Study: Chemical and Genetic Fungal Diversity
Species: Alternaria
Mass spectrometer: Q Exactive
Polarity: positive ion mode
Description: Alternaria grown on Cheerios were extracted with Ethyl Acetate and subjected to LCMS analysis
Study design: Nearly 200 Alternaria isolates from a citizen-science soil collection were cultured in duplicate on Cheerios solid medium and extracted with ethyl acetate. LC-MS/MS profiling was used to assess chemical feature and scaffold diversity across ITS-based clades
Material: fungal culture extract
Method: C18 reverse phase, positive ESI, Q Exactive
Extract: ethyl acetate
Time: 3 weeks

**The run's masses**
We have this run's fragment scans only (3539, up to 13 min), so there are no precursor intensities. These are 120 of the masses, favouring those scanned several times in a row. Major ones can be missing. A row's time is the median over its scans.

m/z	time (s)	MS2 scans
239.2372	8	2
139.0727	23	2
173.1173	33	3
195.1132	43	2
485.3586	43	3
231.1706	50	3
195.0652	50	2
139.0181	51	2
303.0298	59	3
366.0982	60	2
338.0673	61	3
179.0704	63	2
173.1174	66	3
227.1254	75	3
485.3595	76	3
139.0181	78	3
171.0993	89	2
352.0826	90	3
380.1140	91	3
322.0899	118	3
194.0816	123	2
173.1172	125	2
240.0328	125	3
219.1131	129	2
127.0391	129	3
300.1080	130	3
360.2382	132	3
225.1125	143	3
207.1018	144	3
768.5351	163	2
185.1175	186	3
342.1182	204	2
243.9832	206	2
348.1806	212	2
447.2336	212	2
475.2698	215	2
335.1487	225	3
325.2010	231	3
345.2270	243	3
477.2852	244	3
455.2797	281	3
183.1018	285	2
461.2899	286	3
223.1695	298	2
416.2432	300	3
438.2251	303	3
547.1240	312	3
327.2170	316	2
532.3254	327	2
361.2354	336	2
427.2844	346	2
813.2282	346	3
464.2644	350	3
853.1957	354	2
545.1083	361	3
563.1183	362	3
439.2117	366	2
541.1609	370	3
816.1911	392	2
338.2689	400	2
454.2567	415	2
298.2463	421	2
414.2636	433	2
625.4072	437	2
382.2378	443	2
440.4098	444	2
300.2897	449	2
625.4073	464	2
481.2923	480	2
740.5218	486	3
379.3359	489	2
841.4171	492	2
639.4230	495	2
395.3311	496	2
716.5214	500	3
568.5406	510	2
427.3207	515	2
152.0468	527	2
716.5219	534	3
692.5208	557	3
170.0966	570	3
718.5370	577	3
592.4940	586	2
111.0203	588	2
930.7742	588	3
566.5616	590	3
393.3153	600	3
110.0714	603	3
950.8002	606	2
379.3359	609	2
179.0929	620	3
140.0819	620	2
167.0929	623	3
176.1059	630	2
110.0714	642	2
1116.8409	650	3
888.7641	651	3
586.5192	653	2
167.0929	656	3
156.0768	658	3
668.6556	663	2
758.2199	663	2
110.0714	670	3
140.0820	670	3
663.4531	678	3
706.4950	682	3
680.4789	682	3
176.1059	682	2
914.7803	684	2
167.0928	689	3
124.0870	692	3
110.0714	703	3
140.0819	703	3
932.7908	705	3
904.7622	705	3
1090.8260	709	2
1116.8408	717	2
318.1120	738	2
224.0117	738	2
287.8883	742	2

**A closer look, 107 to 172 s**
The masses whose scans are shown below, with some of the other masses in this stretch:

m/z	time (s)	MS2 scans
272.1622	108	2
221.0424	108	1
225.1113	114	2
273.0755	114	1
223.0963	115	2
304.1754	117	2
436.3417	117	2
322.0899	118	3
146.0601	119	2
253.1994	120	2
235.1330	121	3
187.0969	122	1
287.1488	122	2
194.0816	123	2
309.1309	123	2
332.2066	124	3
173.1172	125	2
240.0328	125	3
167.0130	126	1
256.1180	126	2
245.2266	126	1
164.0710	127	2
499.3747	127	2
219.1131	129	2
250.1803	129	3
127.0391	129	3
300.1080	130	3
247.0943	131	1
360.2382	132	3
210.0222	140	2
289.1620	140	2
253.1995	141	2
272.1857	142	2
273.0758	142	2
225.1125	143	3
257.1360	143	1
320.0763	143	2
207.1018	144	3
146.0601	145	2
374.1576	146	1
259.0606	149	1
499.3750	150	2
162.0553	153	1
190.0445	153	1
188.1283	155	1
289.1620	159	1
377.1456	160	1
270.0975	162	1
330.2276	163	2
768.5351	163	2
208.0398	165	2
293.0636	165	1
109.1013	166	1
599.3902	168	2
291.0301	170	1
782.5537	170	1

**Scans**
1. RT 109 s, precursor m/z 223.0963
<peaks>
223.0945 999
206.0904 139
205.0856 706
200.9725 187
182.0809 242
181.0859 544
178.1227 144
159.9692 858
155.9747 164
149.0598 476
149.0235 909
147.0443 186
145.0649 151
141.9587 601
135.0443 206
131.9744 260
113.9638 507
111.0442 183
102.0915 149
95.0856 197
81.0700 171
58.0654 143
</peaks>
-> Mass differences fit H2O to 205.0856, C2H2O to 181.0859. By mass alone: 111.0442 C6H7O2+, 102.0915 C5H12NO+, 95.0856 C7H11+, 81.0700 C6H9+, 58.0654 C3H8N+.

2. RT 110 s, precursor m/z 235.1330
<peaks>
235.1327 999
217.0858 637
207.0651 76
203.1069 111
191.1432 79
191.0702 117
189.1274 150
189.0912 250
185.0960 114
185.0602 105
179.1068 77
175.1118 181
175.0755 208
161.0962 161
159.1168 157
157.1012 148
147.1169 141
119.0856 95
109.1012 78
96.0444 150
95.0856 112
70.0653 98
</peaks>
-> Mass differences fit CH4O to 203.1069, CH2O2 to 189.1274, C2H6O to 189.0912, C2H4O2 to 175.1118. By mass alone: 159.1168 C12H15+, 157.1012 C12H13+, 147.1169 C11H15+, 119.0856 C9H11+, 109.1012 C8H13+, 95.0856 C7H11+, 70.0653 C4H8N+. Often a marker: 70.0653 (proline immonium); isomers are possible.

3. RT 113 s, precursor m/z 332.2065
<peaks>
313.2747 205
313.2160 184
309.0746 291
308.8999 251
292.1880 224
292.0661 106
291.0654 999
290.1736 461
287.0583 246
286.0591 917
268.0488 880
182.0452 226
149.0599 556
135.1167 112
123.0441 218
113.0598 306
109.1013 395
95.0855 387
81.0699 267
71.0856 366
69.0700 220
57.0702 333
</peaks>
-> Tentative composition C16H30NO6+. This scan alone may not settle the call.

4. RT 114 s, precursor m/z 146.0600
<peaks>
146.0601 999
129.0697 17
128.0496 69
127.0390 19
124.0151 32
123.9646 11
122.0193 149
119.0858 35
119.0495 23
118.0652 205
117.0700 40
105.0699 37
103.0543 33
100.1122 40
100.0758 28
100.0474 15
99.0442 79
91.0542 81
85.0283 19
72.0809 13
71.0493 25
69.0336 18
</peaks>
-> Tentative composition C9H8NO+.

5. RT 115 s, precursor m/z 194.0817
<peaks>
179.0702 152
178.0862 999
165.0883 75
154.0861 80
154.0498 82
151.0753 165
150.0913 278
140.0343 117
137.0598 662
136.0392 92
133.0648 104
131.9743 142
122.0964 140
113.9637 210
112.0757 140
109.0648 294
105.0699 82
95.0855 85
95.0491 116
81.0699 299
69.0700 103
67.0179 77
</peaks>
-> Ion formula C10H12NO3+; adduct and structure open. Confidence 0.96.
Peak formulas, by exact mass:
  67.0179 C4H3O+
  69.0700 C5H9+
  81.0699 C6H9+
  95.0491 C6H7O+ loss of C4H5NO2
  95.0855 C7H11+ loss of C3HNO3
  105.0699 C8H9+ loss of C2H3NO3
  109.0648 C7H9O+ loss of C3H3NO2
  112.0757 C6H10NO+ loss of C4H2O2
  122.0964 C8H12N+ loss of C2O3
  133.0648 C9H9O+ loss of CH3NO2
  136.0392 C7H6NO2+ loss of C3H6O
  137.0598 C8H9O2+ loss of C2H3NO
  140.0343 C6H6NO3+ loss of C4H6
  150.0913 C9H12NO+ loss of CO2
  151.0753 C9H11O2+ loss of HNCO
  154.0498 C7H8NO3+ loss of C3H4

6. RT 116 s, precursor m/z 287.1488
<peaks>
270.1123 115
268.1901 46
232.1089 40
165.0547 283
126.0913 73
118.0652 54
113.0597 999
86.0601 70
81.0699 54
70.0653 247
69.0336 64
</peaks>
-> By mass alone: 126.0913 C7H12NO+, 118.0652 C8H8N+, 113.0597 C6H9O2+, 86.0601 C4H8NO+, 81.0699 C6H9+, 70.0653 C4H8N+, 69.0336 C4H5O+. Often a marker: 70.0653 (proline immonium); isomers are possible.

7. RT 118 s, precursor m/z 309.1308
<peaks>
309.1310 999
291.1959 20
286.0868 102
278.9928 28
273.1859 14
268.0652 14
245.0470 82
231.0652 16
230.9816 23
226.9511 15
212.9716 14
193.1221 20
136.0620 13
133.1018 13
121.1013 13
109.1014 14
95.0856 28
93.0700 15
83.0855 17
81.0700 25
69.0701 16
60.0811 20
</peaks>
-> Ion formula C14H22NaO6+; adduct and structure open. This scan alone may not settle the call.

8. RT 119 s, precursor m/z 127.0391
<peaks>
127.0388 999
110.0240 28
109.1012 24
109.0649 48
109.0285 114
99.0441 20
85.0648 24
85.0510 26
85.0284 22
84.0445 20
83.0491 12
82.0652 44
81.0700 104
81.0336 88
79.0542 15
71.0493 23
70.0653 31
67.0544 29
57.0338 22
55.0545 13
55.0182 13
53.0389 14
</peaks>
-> Mass differences fit H2O to 109.0285, CO to 99.0441, C2H2O to 85.0284, CH2O2 to 81.0336. By mass alone: 109.0285 C6H5O2+, 99.0441 C5H7O2+, 85.0284 C4H5O2+, 83.0491 C5H7O+, 81.0336 C5H5O+, 79.0542 C6H7+, 71.0493 C4H7O+, 67.0544 C5H7+, 57.0338 C3H5O+, 55.0545 C4H7+, 55.0182 C3H3O+, 53.0389 C4H5+.

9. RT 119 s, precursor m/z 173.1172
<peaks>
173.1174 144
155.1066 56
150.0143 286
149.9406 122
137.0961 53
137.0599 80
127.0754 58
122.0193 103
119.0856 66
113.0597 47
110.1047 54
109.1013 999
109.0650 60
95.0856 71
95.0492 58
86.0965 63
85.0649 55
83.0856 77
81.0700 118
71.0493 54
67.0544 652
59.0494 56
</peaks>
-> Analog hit: FA 9:2 | [M+H]+ | delta +18.0106 | +H2O. 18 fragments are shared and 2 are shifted. Ion formula C9H17O3+. The formula is firmer than the structure.
Peak formulas, by exact mass:
  59.0494 C3H7O+
  67.0544 C5H7+
  71.0493 C4H7O+
  81.0700 C6H9+ loss of C3H8O3
  83.0856 C6H11+ loss of C3H6O3
  85.0649 C5H9O+ loss of C4H8O2
  95.0492 C6H7O+
  95.0856 C7H11+ loss of C2H6O3
  109.0650 C7H9O+
  109.1013 C8H13+ loss of CH2O2 + H2O
  113.0597 C6H9O2+ loss of C3H8O
  119.0856 C9H11+ loss of 3 H2O
  127.0754 C7H11O2+ loss of C2H6O
  137.0961 C9H13O+ loss of 2 H2O
  155.1066 C9H15O2+ loss of H2O
  173.1174 precursor

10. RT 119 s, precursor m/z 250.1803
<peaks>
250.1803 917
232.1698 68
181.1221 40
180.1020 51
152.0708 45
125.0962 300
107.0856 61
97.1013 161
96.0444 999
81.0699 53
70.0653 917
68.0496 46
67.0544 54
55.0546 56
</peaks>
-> [M+H]+ of C15H23NO2; best candidate, uncertain: 1-(2,3-dihydro-1H-pyrrol-1-yl)-2-methyldec-8-ene-1,3-dione, CC=CCCCCC(=O)C(C)C(=O)N1C=CCC1. Confidence 0.51. Likely class: Organooxygen compounds.
Peak formulas, by exact mass:
  55.0546 C4H7+
  67.0544 C5H7+
  68.0496 C4H6N+
  70.0653 C4H8N+
  81.0699 C6H9+
  96.0444 C5H6NO+
  97.1013 C7H13+
  107.0856 C8H11+
  125.0962 C8H13O+
  152.0708 C8H10NO2+ loss of C7H14
  180.1020 C10H14NO2+ loss of C5H10
  181.1221 C11H17O2+ loss of C4H7N
  232.1698 C15H22NO+ loss of H2O
  250.1803 precursor
Possible structures for C15H23NO2 [M+H]+ (probability):
  1-(2,3-dihydro-1H-pyrrol-1-yl)-2-methyldec-8-ene-1,3-dione, CC=CCCCCC(=O)C(C)C(=O)N1C=CCC1, p=0.51
  not listed, p=0.49

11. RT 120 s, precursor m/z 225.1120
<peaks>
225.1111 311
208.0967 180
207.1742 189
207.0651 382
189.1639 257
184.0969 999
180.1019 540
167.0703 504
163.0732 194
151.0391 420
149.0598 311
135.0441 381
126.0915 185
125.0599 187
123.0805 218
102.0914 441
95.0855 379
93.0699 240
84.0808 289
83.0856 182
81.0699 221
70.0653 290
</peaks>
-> Mass differences fit C5H8O4 to 93.0699. By mass alone: 125.0599 C7H9O2+, 123.0805 C8H11O+, 102.0914 C5H12NO+, 95.0855 C7H11+, 93.0699 C7H9+, 84.0808 C5H10N+, 83.0856 C6H11+, 81.0699 C6H9+, 70.0653 C4H8N+. Often a marker: 84.0808 (lysine or pipecolate immonium), 70.0653 (proline immonium); isomers are possible.

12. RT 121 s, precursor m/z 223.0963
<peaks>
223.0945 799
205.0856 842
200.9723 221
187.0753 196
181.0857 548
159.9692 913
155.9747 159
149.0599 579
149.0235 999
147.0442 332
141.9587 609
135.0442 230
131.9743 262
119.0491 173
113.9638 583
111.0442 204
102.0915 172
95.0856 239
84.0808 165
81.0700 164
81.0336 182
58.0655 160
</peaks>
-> Mass differences fit H2O to 205.0856, 2 H2O to 187.0753, C2H2O to 181.0857. By mass alone: 111.0442 C6H7O2+, 102.0915 C5H12NO+, 95.0856 C7H11+, 84.0808 C5H10N+, 81.0700 C6H9+, 81.0336 C5H5O+, 58.0655 C3H8N+. Often a marker: 84.0808 (lysine or pipecolate immonium); isomers are possible.

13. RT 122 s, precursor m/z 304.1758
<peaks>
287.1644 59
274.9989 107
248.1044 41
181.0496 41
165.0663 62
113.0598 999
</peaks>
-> Ion formula C14H26NO6+; adduct and structure open. This scan alone may not settle the call. Confidence 0.96.
Peak formulas, by exact mass:
  113.0598 C6H9O2+

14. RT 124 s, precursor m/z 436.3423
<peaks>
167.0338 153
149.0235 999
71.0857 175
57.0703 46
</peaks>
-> Likely formula C26H42O4 ([M+NH4]+, ion C26H46NO4+). Confidence 0.93. Likely class: Benzene and substituted derivatives.
Peak formulas, by exact mass:
  57.0703 C4H9+
  71.0857 C5H11+
  149.0235 C8H5O3+
  167.0338 C8H7O4+
Possible structures for C26H42O4 [M+NH4]+ (probability):
  Dinonyl phthalate, CCCCCCCCCOC(=O)c1ccccc1C(=O)OCCCCCCCCC, p=0.11
  Octyl decyl phthalate, CCCCCCCCCCOC(=O)c1ccccc1C(=O)OCCCCCCCC, p=0.05
  1-O-heptyl 2-O-undecyl benzene-1,2-dicarboxylate, CCCCCCCCCCCOC(=O)c1ccccc1C(=O)OCCCCCCC, p=0.04
  bis(2-ethylheptyl) benzene-1,2-dicarboxylate, CCCCCC(CC)COC(=O)c1ccccc1C(=O)OCC(CC)CCCCC, p=0.03
  not listed, p=0.77

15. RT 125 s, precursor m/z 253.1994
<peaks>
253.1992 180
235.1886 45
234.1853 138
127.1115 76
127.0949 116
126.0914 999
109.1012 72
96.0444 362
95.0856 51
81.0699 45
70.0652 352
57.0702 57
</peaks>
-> Ion formula C15H26NO2+; adduct and structure open. The selected precursor is its M+1 isotope peak. Confidence 0.98.

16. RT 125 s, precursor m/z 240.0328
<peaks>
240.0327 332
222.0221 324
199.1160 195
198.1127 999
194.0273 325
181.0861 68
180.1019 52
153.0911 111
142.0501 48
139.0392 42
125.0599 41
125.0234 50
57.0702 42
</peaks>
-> Mass differences fit H2O to 222.0221, CH2O2 to 194.0273. By mass alone: 125.0234 C6H5O3+.

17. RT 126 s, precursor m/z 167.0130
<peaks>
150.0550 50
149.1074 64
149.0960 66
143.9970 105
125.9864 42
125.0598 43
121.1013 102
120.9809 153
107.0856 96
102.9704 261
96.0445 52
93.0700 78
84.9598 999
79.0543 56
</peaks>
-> Reads as inorganic or metal-containing ion. Confidence 0.80.

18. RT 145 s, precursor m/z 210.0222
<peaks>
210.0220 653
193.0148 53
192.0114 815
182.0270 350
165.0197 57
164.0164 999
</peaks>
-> Likely formula C9H7NO3S ([M+H]+, ion C9H8NO3S+). Confidence 0.88.
Peak formulas, by exact mass:
  164.0164 C8H6NOS+ loss of CH2O2
  182.0270 C8H8NO2S+ loss of CO
  192.0114 C9H6NO2S+ loss of H2O
  210.0220 precursor

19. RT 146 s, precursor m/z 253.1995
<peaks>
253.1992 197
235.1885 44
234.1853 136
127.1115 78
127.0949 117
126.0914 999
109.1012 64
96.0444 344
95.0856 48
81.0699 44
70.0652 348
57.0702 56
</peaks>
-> Ion formula C15H26NO2+; adduct and structure open. The selected precursor is its M+1 isotope peak. Confidence 0.97.

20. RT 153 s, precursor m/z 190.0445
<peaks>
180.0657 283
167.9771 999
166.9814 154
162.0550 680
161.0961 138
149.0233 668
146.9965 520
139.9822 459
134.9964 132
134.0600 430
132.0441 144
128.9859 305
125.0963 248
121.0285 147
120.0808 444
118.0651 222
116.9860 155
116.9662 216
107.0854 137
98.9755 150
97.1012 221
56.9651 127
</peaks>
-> Reads as calcium adduct ion (CaC5H14N2OS+). Confidence 0.54.

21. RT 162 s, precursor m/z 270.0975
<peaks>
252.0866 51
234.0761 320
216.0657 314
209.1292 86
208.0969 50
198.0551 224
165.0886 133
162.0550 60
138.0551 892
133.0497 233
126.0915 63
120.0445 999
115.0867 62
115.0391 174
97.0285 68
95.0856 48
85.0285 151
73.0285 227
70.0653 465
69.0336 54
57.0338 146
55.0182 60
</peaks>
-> Likely formula C12H15NO6 ([M+H]+, ion C12H16NO6+). Confidence 0.98. Likely class: Benzene and substituted derivatives.
Peak formulas, by exact mass:
  55.0182 C3H3O+
  57.0338 C3H5O+
  69.0336 C4H5O+
  70.0653 C4H8N+
  73.0285 C3H5O2+
  85.0285 C4H5O2+
  95.0856 C7H11+
  97.0285 C5H5O2+
  115.0391 C5H7O3+
  120.0445 C7H6NO+
  126.0915 C7H12NO+
  133.0497 C5H9O4+
  138.0551 C7H8NO2+
  162.0550 C9H8NO2+
  198.0551 C12H8NO2+
  208.0969 C11H14NO3+ loss of CH2O3
  216.0657 C12H10NO3+ loss of 3 H2O
  234.0761 C12H12NO4+ loss of 2 H2O
  252.0866 C12H14NO5+ loss of H2O
Possible structures for C12H15NO6 [M+H]+ (probability):
  O=C(O)c1ccccc1NC1OC(CO)C(O)C1O, p=0.08
  2-[(3,4,5-trihydroxyoxan-2-yl)amino]benzoic acid, O=C(O)c1ccccc1NC1OCC(O)C(O)C1O, p=0.06
  not listed, p=0.86

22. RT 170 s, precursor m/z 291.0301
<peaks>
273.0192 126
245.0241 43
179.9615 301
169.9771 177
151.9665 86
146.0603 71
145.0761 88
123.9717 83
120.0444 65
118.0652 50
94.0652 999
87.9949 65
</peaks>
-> Likely formula C11H12Cl2N2O3 ([M+H]+, ion C11H13Cl2N2O3+). Confidence 0.96.
Peak formulas, by exact mass:
  87.9949 C3H3ClN+
  94.0652 C6H8N+
  118.0652 C8H8N+
  120.0444 C7H6NO+
  123.9717 C3H4Cl2N+
  145.0761 C9H9N2+
  146.0603 C9H8NO+
  151.9665 C4H4Cl2NO+
  169.9771 C4H6Cl2NO2+
  179.9615 C5H4Cl2NO2+
  245.0241 C10H11Cl2N2O+ loss of CH2O2
  273.0192 C11H11Cl2N2O2+ loss of H2O
Possible structures for C11H12Cl2N2O3 [M+H]+ (probability):
  Nc1ccc(C(=O)C(CO)NC(=O)C(Cl)Cl)cc1, p=0.13
  O=C(NC(CO)C(=O)Nc1ccccc1)C(Cl)Cl (in silico), p=0.11
  not listed, p=0.76

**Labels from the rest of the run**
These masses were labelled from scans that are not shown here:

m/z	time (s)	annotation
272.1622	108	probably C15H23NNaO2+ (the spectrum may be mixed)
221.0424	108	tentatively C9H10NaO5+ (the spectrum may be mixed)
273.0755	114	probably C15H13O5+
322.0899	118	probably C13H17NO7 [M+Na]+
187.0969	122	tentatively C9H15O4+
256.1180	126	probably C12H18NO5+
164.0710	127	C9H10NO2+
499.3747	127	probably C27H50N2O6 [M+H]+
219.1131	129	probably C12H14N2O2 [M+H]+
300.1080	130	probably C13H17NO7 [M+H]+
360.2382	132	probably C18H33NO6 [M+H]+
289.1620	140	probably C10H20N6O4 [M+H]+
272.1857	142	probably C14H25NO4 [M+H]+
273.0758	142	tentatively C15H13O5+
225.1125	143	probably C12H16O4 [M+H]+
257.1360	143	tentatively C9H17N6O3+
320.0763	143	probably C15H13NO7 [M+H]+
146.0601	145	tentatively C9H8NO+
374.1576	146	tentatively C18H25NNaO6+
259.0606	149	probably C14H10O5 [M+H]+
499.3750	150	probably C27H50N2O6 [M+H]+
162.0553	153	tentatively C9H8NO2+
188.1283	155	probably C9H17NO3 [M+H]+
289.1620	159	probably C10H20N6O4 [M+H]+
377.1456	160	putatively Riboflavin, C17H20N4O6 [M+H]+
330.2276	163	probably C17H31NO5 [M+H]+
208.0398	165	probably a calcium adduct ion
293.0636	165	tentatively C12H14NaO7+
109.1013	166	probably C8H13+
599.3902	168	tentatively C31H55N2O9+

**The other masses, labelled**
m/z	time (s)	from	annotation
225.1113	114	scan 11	no label
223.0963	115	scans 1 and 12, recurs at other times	no label (perhaps background, or a peak's tail)
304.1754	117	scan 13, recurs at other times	probably C14H26NO6+ (perhaps background, or a peak's tail)
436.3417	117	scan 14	probably C26H42O4 [M+NH4]+
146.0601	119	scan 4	tentatively C9H8NO+
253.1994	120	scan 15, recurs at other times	perhaps an isotope peak of C15H26NO2+ (perhaps background, or a peak's tail)
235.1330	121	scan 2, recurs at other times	no label (perhaps background, or a peak's tail)
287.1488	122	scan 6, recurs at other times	no label (perhaps background, or a peak's tail)
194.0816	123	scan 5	C10H12NO3+
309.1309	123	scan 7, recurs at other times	probably C14H22NaO6+ (perhaps background, or a peak's tail)
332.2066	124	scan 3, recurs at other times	tentatively C16H30NO6+ (perhaps background, or a peak's tail)
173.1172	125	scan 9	C9H17O3+
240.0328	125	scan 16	no label
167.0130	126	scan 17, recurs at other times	probably an inorganic or metal-containing ion (perhaps background, or a peak's tail)
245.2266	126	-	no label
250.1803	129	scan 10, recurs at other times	tentatively 1-(2,3-dihydro-1H-pyrrol-1-yl)-2-methyldec-8-ene-1,3-dione, C15H23NO2 [M+H]+ (perhaps background, or a peak's tail)
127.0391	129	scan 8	no label
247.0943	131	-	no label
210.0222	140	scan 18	probably C9H7NO3S [M+H]+
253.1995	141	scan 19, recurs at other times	perhaps an isotope peak of C15H26NO2+ (perhaps background, or a peak's tail)
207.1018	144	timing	probably [M+H-H2O]+ of the molecule that gives 225.1125 (C12H16O4)
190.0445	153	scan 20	probably a calcium adduct ion
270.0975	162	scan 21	probably C12H15NO6 [M+H]+
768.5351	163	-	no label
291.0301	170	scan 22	probably C11H12Cl2N2O3 [M+H]+
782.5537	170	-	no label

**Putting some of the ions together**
- At 143 s, 2 masses probably come from one molecule, C12H16O4: 225.1125 [M+H]+ and 207.1018 [M+H-H2O]+.